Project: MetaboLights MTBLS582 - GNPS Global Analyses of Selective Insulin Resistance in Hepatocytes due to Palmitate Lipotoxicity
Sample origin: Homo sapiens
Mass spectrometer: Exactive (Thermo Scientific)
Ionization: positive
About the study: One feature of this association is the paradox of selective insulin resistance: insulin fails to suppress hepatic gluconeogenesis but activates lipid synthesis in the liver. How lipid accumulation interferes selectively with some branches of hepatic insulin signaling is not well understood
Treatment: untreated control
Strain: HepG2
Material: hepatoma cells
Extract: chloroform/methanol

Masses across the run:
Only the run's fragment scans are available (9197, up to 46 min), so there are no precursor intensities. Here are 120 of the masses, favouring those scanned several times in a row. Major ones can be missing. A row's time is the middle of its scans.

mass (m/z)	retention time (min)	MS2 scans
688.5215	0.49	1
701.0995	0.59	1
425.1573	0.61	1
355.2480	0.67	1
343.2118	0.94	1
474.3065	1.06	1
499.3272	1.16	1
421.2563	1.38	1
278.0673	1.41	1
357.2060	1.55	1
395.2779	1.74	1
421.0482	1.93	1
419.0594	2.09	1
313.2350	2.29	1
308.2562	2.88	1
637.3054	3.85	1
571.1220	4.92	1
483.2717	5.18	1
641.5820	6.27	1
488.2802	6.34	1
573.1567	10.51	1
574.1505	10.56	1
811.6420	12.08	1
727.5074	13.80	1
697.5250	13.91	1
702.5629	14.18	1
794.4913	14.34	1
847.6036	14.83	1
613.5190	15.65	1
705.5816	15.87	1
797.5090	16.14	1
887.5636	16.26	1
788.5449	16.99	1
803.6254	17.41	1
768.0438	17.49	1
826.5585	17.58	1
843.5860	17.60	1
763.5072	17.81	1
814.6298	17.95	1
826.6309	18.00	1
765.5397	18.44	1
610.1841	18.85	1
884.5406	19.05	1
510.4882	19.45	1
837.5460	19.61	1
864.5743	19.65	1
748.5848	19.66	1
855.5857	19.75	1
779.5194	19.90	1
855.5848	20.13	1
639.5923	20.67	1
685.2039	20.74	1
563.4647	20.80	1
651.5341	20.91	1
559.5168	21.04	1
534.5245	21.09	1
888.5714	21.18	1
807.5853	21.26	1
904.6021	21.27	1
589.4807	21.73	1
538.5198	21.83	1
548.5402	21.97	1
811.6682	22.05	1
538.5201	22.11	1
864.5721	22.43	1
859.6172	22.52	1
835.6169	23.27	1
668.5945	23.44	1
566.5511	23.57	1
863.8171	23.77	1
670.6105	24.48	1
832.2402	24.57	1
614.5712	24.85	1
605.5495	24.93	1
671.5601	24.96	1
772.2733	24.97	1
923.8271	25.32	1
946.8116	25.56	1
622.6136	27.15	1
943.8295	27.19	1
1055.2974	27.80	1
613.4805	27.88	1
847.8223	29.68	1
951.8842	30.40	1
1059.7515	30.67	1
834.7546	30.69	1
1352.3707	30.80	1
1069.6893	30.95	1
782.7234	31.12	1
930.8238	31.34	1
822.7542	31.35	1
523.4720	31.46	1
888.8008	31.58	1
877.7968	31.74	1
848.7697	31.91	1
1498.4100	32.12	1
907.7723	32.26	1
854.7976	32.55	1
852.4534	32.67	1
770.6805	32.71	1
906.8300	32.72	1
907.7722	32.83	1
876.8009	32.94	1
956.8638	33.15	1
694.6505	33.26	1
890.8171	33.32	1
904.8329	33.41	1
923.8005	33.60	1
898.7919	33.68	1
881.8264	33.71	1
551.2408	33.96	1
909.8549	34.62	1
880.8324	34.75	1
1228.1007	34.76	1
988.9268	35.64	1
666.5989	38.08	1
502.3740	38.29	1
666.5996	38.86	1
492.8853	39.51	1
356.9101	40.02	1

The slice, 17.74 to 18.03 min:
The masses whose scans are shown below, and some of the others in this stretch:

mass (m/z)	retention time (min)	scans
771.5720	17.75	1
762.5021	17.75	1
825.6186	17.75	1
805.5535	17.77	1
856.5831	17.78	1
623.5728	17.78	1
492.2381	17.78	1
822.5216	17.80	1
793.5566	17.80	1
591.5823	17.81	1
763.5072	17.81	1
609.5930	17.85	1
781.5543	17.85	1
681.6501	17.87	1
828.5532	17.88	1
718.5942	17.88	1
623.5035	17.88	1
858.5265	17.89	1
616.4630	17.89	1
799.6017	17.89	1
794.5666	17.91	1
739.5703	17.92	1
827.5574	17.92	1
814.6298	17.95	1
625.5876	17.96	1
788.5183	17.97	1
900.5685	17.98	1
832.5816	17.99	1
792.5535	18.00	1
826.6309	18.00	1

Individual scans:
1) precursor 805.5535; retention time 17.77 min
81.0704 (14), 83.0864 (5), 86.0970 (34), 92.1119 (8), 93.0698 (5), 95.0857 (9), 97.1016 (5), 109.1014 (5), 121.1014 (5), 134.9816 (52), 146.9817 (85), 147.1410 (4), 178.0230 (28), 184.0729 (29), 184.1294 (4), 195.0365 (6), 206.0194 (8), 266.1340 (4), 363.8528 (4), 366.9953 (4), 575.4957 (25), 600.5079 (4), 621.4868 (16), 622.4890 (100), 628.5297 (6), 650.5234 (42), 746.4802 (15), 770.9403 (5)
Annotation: Tentatively the lipid PC 36:4 (C44H80NO8P, [M+Na]+). What was isolated is the M+1 isotope of that ion. Confidence 0.61.

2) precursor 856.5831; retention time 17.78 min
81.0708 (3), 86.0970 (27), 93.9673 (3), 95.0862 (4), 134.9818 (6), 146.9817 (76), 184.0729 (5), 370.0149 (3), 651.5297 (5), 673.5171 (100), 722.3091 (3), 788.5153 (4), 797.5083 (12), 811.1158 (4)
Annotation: Tentatively the lipid PC 40:6 (C48H84NO8P, [M+Na]+). Confidence 0.59.
Assigned peaks: m/z 86.0970 C5H12N+; m/z 95.0862 C7H11+; m/z 134.9818 CH5NaO4P+; m/z 146.9817 C2H5NaO4P+

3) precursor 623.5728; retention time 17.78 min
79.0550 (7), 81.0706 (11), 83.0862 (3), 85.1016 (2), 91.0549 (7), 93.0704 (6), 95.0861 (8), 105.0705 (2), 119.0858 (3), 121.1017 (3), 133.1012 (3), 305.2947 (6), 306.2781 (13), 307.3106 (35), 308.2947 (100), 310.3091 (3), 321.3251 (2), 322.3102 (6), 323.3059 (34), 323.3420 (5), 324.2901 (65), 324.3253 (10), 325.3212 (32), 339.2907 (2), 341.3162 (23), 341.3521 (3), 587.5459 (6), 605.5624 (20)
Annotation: Likely formula C38H74N2O4 ([M+H]+, ion C38H75N2O4+).

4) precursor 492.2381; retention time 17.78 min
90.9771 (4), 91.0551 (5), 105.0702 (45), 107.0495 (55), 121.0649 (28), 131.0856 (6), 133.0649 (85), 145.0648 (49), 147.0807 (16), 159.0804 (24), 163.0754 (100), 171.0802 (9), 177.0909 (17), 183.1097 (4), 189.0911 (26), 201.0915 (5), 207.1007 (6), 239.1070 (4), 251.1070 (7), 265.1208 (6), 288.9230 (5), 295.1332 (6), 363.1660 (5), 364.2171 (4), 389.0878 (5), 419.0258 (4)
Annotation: Likely formula C29H30O6 ([M+NH4]+, ion C29H34NO6+). Confidence 0.99. Class: Benzene and substituted derivatives.
Assigned peaks: m/z 91.0551 C7H7+; m/z 105.0702 C8H9+; m/z 107.0495 C7H7O+; m/z 121.0649 C8H9O+; m/z 131.0856 C10H11+; m/z 133.0649 C9H9O+; m/z 145.0648 C10H9O+; m/z 147.0807 C10H11O+; m/z 159.0804 C11H11O+; m/z 163.0754 C10H11O2+; m/z 171.0802 C12H11O+; m/z 177.0909 C11H13O2+; m/z 189.0911 C12H13O2+; m/z 201.0915 C13H13O2+; m/z 239.1070 C16H15O2+; m/z 251.1070 C17H15O2+; m/z 295.1332 C19H19O3+
Chance of each structure for C29H30O6 [M+NH4]+: c1ccc(OCC2CO2)c(Cc2cccc(Cc3ccccc3OCC3CO3)c2OCC2CO2)c1, p=0.09; CC(c1ccc(OCC2CO2)cc1)(c1ccc(OCC2CO2)cc1)c1ccc(OCC2CO2)cc1, p=0.06; c1cc(OCC2CO2)ccc1Cc1ccc(Cc2ccc(OCC3CO3)cc2)c(OCC2CO2)c1, p=0.04; not listed, p=0.81

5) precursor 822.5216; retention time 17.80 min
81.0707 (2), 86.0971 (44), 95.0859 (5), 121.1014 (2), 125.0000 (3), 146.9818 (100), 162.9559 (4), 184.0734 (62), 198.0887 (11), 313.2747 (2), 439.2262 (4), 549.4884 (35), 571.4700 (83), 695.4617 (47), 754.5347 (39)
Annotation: Fragments with one fitting formula: 95.0859 C7H11+, 86.0971 C5H12N+.

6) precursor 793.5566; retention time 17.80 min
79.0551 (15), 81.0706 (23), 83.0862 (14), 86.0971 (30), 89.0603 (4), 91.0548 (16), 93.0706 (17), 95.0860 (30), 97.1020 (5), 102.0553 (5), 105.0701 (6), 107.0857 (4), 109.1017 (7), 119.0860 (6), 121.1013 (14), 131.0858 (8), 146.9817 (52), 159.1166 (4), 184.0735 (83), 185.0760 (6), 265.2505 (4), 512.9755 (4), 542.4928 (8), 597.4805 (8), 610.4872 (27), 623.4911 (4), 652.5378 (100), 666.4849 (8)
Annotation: Ion formula C45H79NO8P+; adduct and structure open. What was isolated is the M+1 isotope of that ion. Confidence 0.93.

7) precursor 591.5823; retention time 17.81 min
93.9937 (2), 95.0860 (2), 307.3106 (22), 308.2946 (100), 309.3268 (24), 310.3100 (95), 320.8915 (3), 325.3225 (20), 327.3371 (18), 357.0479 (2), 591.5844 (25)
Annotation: Likely formula C38H74N2O2 ([M+H]+, ion C38H75N2O2+).

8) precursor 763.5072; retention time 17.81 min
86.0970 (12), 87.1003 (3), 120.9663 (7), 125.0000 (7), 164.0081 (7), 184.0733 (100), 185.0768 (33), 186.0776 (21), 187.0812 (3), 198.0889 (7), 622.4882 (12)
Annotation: Tentative composition C41H74NNaO8P+. What was isolated is the M+1 isotope of that ion. Confidence 0.74.

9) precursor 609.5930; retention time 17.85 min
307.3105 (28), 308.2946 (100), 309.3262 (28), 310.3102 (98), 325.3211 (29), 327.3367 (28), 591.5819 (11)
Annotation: Ion formula C38H77N2O3+; adduct and structure open.

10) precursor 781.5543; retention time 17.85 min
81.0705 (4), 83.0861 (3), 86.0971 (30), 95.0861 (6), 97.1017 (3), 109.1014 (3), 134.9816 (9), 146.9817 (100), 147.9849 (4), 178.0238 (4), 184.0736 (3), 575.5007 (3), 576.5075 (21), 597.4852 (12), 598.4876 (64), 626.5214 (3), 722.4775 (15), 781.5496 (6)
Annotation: Probably PC 34:2, C42H80NO8P, as [M+Na]+. What was isolated is the M+1 isotope of that ion. Confidence 0.88.

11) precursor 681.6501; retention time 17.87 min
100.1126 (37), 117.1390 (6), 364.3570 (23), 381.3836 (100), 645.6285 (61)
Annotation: Ion formula C42H85N2O4+; adduct and structure open.

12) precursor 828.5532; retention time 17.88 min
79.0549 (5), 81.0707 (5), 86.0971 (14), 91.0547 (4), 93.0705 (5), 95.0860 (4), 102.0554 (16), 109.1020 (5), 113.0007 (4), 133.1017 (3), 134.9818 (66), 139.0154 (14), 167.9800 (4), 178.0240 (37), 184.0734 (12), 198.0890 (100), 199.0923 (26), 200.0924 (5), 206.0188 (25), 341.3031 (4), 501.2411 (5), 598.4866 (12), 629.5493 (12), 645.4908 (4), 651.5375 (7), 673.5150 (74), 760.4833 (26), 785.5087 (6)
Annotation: Fragments with one fitting formula: 109.1020 C8H13+, 102.0554 C4H8NO2+, 86.0971 C5H12N+, 81.0707 C6H9+, 79.0549 C6H7+.

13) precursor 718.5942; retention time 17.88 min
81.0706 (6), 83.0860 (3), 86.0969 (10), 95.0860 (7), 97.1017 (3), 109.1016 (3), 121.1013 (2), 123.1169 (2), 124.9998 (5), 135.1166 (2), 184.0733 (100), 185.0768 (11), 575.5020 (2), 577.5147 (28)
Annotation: Probably SM 35:1;O2, C40H81N2O6P, as [M+H]+. What was isolated is the M+1 isotope of that ion. Confidence 0.84.

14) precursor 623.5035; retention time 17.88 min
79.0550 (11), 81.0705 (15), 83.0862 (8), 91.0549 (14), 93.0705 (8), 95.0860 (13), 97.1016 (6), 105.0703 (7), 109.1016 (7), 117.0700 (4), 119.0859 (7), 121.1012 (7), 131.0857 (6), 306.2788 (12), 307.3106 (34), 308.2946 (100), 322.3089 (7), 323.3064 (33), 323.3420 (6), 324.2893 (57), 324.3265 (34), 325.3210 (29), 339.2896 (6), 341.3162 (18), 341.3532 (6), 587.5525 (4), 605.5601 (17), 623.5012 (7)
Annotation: Fragments with one fitting formula: 131.0857 C10H11+, 121.1012 C9H13+, 119.0859 C9H11+, 109.1016 C8H13+, 105.0703 C8H9+, 97.1016 C7H13+, 95.0860 C7H11+, 93.0705 C7H9+, 91.0549 C7H7+, 83.0862 C6H11+, 81.0705 C6H9+, 79.0550 C6H7+.

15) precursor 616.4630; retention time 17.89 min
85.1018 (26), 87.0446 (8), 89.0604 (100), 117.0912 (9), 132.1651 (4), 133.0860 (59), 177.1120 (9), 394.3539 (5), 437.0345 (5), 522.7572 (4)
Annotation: Tentatively CCCCCCCCCCOCCOCCOCCOCCOCCOCCOCCOCCOCCOCCO or a related isomer (C30H62O11, [M+NH4]+). Confidence 0.52. Class: Organooxygen compounds.
Assigned peaks: m/z 85.1018 C6H13+; m/z 87.0446 C4H7O2+; m/z 89.0604 C4H9O2+; m/z 117.0912 C6H13O2+; m/z 133.0860 C6H13O3+; m/z 177.1120 C8H17O4+
Chance of each structure for C30H62O11 [M+NH4]+: CCCCCCCCCCOCCOCCOCCOCCOCCOCCOCCOCCOCCOCCO, p=0.37; not listed, p=0.63

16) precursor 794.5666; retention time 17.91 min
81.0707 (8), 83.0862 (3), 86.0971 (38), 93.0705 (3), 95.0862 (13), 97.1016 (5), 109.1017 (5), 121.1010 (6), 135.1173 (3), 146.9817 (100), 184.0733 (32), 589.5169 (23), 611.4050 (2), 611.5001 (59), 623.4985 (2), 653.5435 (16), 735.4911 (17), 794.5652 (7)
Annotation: Tentative composition C43H82NNaO8P+. Confidence 0.67.
Assigned peaks: m/z 81.0707 C6H9+; m/z 86.0971 C5H12N+; m/z 95.0862 C7H11+; m/z 97.1016 C7H13+; m/z 109.1017 C8H13+; m/z 121.1010 C9H13+; m/z 146.9817 C2H5NaO4P+; m/z 589.5169 C36H70NaO4+; m/z 794.5652 C43H82NNaO8P+ (precursor)

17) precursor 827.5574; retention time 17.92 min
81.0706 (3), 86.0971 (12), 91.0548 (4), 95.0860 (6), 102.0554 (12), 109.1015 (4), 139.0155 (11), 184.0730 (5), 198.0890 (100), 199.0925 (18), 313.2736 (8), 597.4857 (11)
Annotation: Fragments with one fitting formula: 102.0554 C4H8NO2+, 95.0860 C7H11+, 86.0971 C5H12N+.

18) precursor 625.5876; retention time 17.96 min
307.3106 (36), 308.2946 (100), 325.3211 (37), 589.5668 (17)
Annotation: Ion formula C38H77N2O4+; adduct and structure open.

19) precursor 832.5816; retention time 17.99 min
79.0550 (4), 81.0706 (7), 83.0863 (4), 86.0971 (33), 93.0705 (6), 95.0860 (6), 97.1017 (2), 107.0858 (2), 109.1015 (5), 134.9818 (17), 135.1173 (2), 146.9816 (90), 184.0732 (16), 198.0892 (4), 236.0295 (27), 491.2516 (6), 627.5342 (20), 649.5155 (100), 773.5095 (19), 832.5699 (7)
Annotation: Ion formula C46H84NNaO8P+; adduct and structure open. Confidence 0.97. Class: Glycerophospholipids.
Assigned peaks: m/z 79.0550 C6H7+; m/z 81.0706 C6H9+; m/z 83.0863 C6H11+; m/z 86.0971 C5H12N+; m/z 93.0705 C7H9+; m/z 95.0860 C7H11+; m/z 109.1015 C8H13+; m/z 134.9818 CH5NaO4P+; m/z 146.9816 C2H5NaO4P+; m/z 236.0295 C5H12NNaO6P+; m/z 627.5342 C39H72NaO4+; m/z 773.5095 C43H75NaO8P+

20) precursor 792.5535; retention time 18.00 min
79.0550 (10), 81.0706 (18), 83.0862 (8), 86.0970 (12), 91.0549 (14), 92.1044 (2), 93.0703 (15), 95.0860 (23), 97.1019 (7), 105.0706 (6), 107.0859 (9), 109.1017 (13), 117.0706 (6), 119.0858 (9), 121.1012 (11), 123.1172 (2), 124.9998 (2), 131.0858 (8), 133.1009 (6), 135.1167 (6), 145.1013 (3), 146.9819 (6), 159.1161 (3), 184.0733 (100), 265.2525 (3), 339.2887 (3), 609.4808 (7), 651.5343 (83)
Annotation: Tentative composition C45H79NO8P+. Confidence 0.85. Class: Glycerophospholipids.
Assigned peaks: m/z 79.0550 C6H7+; m/z 81.0706 C6H9+; m/z 83.0862 C6H11+; m/z 86.0970 C5H12N+; m/z 91.0549 C7H7+; m/z 93.0703 C7H9+; m/z 95.0860 C7H11+; m/z 97.1019 C7H13+; m/z 105.0706 C8H9+; m/z 107.0859 C8H11+; m/z 109.1017 C8H13+; m/z 117.0706 C9H9+; m/z 119.0858 C9H11+; m/z 121.1012 C9H13+; m/z 131.0858 C10H11+; m/z 133.1009 C10H13+; m/z 135.1167 C10H15+; m/z 184.0733 C5H15NO4P+

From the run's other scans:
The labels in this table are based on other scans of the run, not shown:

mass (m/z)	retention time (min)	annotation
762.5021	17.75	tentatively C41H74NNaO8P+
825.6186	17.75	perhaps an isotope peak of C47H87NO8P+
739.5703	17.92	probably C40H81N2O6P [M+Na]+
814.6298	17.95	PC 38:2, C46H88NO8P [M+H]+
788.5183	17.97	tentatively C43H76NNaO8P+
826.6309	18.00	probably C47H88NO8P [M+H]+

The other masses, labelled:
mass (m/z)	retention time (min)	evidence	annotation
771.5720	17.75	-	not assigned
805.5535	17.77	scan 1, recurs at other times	perhaps an isotope peak of C44H80NNaO8P+ (perhaps background, or a peak's tail)
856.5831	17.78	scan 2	tentatively PC 40:6, C48H84NO8P [M+Na]+
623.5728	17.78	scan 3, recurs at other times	probably C38H74N2O4 [M+H]+ (perhaps background, or a peak's tail)
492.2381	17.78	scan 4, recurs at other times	probably C29H30O6 [M+NH4]+ (perhaps background, or a peak's tail)
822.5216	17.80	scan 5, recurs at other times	not assigned (perhaps background, or a peak's tail)
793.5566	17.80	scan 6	perhaps an isotope peak of C45H79NO8P+
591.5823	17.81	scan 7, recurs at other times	probably C38H74N2O2 [M+H]+ (perhaps background, or a peak's tail)
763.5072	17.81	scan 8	perhaps an isotope peak of C41H74NNaO8P+
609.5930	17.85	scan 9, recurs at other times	probably C38H77N2O3+ (perhaps background, or a peak's tail)
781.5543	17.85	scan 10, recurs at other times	perhaps an isotope peak of C42H80NNaO8P+ (perhaps background, or a peak's tail)
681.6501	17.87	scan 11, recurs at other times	probably C42H85N2O4+ (perhaps background, or a peak's tail)
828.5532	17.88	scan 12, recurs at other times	not assigned (perhaps background, or a peak's tail)
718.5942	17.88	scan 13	perhaps an isotope peak of C40H82N2O6P+
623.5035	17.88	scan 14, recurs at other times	not assigned (perhaps background, or a peak's tail)
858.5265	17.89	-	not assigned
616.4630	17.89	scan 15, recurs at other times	tentatively CCCCCCCCCCOCCOCCOCCOCCOCCOCCOCCOCCOCCOCCO or an isomer, C30H62O11 [M+NH4]+, usually a lab contaminant (perhaps background, or a peak's tail)
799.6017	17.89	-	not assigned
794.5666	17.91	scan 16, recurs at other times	tentatively C43H82NNaO8P+ (perhaps background, or a peak's tail)
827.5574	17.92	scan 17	not assigned
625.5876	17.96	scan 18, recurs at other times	probably C38H77N2O4+ (perhaps background, or a peak's tail)
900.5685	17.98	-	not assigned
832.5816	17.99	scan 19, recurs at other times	C46H84NNaO8P+ (perhaps background, or a peak's tail)
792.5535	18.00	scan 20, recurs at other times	tentatively C45H79NO8P+ (perhaps background, or a peak's tail)